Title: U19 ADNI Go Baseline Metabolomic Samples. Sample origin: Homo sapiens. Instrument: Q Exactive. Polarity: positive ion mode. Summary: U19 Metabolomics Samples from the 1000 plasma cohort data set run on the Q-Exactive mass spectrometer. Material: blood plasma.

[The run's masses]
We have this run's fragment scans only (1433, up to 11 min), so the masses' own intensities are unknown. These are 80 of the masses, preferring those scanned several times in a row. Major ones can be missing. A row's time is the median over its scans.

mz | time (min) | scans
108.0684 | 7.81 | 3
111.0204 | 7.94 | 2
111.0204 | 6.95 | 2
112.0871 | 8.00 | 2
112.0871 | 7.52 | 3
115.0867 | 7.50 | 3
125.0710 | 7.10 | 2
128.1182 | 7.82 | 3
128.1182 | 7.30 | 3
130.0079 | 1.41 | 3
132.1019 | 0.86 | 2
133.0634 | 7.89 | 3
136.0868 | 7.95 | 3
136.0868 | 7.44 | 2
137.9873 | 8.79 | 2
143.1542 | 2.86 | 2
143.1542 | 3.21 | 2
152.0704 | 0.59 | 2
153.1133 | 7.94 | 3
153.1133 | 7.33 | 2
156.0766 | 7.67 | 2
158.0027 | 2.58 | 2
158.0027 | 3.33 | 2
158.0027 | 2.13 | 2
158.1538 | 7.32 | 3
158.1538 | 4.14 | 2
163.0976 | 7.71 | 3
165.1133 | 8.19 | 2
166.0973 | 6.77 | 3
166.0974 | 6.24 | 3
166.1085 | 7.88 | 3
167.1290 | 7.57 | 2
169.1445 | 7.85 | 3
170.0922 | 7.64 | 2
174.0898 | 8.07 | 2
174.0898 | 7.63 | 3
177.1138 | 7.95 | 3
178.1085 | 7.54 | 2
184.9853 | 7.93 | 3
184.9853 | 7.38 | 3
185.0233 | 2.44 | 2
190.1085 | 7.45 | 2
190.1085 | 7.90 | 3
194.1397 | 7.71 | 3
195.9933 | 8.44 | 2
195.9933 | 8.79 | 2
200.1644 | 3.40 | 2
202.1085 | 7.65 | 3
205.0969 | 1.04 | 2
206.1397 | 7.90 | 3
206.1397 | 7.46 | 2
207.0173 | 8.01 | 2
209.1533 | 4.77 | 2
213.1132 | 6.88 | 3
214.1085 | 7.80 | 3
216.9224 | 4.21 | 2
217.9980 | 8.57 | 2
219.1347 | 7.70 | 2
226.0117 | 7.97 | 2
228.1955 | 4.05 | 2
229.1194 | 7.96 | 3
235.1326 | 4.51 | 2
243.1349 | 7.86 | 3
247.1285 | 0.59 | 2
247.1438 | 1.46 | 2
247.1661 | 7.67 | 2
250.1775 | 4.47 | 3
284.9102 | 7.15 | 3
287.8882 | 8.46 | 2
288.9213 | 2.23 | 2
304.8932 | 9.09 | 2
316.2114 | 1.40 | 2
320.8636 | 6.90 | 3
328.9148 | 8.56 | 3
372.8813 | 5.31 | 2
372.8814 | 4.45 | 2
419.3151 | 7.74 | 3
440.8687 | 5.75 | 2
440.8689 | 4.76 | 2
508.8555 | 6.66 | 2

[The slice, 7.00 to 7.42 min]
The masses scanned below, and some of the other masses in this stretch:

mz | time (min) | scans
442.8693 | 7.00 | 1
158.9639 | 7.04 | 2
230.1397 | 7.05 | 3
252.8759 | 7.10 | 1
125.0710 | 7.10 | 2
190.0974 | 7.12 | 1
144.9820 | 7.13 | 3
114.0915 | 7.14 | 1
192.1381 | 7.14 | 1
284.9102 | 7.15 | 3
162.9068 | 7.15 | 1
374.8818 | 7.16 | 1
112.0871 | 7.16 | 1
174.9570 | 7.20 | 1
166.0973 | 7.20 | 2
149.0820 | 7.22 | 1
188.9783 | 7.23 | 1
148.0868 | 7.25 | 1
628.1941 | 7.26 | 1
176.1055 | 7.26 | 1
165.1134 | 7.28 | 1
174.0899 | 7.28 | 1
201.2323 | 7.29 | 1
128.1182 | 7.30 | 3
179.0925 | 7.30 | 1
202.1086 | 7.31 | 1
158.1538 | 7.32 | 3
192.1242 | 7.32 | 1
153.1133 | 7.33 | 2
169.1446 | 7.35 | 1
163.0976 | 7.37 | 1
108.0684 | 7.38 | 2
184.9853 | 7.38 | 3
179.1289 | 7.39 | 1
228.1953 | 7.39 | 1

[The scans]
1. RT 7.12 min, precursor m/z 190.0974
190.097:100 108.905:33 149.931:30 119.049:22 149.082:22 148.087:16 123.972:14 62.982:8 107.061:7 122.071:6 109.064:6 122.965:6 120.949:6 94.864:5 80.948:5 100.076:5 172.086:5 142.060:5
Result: Tentative composition C10H12N3O+.

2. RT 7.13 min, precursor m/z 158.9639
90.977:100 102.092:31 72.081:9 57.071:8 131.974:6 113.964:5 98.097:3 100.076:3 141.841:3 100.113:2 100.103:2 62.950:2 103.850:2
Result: Likely salt cluster ion.

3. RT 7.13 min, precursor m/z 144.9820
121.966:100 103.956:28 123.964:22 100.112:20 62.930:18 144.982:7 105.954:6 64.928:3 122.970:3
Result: Likely inorganic or metal-containing ion.

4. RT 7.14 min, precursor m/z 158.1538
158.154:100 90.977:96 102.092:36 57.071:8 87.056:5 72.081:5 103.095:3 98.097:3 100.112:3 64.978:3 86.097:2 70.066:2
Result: Likely formula C9H19NO ([M+H]+, ion C9H20NO+).

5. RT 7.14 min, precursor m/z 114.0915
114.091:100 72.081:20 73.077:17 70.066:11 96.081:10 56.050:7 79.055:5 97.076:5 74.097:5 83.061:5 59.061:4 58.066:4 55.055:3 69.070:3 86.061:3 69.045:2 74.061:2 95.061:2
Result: Likely formula C6H11NO ([M+H]+, ion C6H12NO+).
Assigned peaks: m/z 114.091 C6H12NO+ (precursor); m/z 96.081 C6H10N+ loss of H2O; m/z 86.061 C4H8NO+ loss of C2H4; m/z 79.055 C6H7+ loss of H2O + NH3; m/z 74.061 C3H8NO+ loss of C3H4; m/z 72.081 C4H10N+ loss of C2H2O; m/z 70.066 C4H8N+ loss of C2H4O; m/z 69.070 C5H9+ loss of CH3NO; m/z 58.066 C3H8N+ loss of C3H4O; m/z 56.050 C3H6N+ loss of C3H6O; m/z 55.055 C4H7+ loss of C2H5NO

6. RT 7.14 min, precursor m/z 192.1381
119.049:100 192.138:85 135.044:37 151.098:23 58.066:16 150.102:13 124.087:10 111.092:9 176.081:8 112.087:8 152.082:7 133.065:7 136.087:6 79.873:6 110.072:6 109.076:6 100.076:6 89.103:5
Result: [M+H]+ of C12H17NO, probably DEET, CCN(CC)C(=O)c1cccc(C)c1. Likely class: Benzene and substituted derivatives.
Assigned peaks: m/z 192.138 C12H18NO+ (precursor); m/z 133.065 C9H9O+ loss of C3H9N; m/z 119.049 C8H7O+ loss of C4H11N; m/z 100.076 C5H10NO+ loss of C7H8; m/z 58.066 C3H8N+ loss of C9H10O
Possible structures for C12H17NO [M+H]+ (probability): DEET, CCN(CC)C(=O)c1cccc(C)c1 0.88; N,N-diethyl-4-methylbenzamide, CCN(CC)C(=O)c1ccc(C)cc1 0.05; none of these 0.07

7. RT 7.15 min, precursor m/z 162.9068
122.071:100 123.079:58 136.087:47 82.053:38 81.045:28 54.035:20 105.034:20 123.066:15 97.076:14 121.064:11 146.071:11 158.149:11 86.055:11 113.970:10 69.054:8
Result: Formula: undetermined. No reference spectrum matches.

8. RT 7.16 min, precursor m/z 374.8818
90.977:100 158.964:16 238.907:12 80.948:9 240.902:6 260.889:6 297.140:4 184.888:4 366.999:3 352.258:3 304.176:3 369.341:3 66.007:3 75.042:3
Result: Likely inorganic or metal-containing ion.

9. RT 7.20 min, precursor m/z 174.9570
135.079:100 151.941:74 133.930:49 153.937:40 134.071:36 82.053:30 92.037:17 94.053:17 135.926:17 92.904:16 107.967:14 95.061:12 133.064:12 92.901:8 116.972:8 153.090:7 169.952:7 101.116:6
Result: Likely inorganic or metal-containing ion. This scan alone may not settle the call.

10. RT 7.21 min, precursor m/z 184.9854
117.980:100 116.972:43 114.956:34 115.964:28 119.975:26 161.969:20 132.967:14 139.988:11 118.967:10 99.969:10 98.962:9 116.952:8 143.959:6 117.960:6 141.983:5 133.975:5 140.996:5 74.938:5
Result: Likely inorganic or metal-containing ion.

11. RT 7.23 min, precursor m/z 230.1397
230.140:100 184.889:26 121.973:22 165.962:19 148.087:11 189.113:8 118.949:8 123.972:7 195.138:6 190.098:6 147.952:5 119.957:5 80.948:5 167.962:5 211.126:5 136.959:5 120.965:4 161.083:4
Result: Tentative composition C12H16N5+. The call may need more than this one scan.

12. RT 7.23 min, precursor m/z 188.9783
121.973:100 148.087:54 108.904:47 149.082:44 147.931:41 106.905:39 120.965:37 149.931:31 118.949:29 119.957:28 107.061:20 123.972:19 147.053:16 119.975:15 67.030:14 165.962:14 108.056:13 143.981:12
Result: Likely inorganic or metal-containing ion. This scan alone may not settle the call.

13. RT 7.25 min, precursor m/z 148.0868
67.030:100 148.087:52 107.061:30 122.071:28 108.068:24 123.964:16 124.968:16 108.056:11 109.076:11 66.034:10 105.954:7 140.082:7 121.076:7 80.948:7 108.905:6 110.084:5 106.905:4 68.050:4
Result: Low-mass fragments fit 122.071 C6H8N3+, 121.076 C7H9N2+, 108.056 C5H6N3+, 107.061 C6H7N2+. Formula: undetermined. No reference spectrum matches.

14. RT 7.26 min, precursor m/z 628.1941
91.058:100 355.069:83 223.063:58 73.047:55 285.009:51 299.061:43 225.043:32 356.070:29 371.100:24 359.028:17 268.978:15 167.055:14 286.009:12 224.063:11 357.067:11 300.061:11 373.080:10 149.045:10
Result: Likely siloxane background ion.

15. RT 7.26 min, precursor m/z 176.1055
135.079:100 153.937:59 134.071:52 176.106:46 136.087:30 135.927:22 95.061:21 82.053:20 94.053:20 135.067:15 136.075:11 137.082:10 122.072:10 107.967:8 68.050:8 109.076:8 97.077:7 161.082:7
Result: Low-mass fragments fit 161.082 C8H9N4+, 137.082 C6H9N4+, 136.087 C7H10N3+, 135.067 C6H7N4+, 134.071 C7H8N3+, 122.072 C6H8N3+, 109.076 C6H9N2+. Formula: undetermined. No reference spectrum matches.

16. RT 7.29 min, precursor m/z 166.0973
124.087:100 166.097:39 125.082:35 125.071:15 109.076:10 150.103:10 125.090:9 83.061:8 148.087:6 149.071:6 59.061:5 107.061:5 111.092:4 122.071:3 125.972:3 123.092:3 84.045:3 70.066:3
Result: Likely formula C8H11N3O ([M+H]+, ion C8H12N3O+).
Assigned peaks: m/z 166.097 C8H12N3O+ (precursor); m/z 149.071 C8H9N2O+ loss of NH3; m/z 148.087 C8H10N3+ loss of H2O; m/z 125.071 C6H9N2O+ loss of C2H3N; m/z 124.087 C6H10N3+ loss of C2H2O; m/z 109.076 C6H9N2+ loss of C2H3NO; m/z 107.061 C6H7N2+ loss of C2H5NO; m/z 83.061 C4H7N2+ loss of C4H5NO; m/z 59.061 C2H7N2+ loss of C6H5NO
Possible structures for C8H11N3O [M+H]+ (probability): N-(2,5-dimethylpyrimidin-4-yl)acetamide, CC(=O)Nc1nc(C)ncc1C (in silico) 0.09; CC(=O)Nc1cnc(C)nc1C (in silico) 0.04; CC(=O)Nc1nc(C)cnc1C (in silico) 0.04; none of these 0.83

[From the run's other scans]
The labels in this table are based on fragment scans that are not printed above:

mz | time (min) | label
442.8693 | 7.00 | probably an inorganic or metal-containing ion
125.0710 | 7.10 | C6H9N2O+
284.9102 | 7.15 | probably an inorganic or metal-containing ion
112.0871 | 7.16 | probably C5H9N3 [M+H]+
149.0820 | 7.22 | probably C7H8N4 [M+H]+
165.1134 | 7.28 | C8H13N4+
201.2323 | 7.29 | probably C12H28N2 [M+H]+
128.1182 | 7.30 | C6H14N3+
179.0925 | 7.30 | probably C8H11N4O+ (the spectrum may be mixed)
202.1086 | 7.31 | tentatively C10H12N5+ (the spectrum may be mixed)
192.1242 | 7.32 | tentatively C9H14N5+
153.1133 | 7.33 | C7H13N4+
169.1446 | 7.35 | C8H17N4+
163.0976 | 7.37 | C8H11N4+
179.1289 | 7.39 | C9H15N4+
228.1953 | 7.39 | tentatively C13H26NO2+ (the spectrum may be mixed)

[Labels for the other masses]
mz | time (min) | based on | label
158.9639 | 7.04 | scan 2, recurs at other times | probably a salt cluster ion (perhaps background, or a peak's tail)
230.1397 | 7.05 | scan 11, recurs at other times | tentatively C12H16N5+ (perhaps background, or a peak's tail)
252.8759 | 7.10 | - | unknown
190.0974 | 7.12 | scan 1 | tentatively C10H12N3O+
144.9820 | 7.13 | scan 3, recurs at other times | probably an inorganic or metal-containing ion (perhaps background, or a peak's tail)
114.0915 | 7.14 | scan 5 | probably C6H11NO [M+H]+
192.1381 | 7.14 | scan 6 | likely DEET, C12H17NO [M+H]+
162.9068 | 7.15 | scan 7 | unknown
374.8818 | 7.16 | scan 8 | probably an inorganic or metal-containing ion
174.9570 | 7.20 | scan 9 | probably an inorganic or metal-containing ion
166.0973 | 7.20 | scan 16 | probably C8H11N3O [M+H]+
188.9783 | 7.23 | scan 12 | probably an inorganic or metal-containing ion
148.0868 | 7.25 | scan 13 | unknown
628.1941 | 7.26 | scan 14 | probably a siloxane background ion
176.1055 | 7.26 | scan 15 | unknown
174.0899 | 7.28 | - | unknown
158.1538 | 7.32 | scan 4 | probably C9H19NO [M+H]+
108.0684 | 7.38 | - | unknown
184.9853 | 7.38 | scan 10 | probably an inorganic or metal-containing ion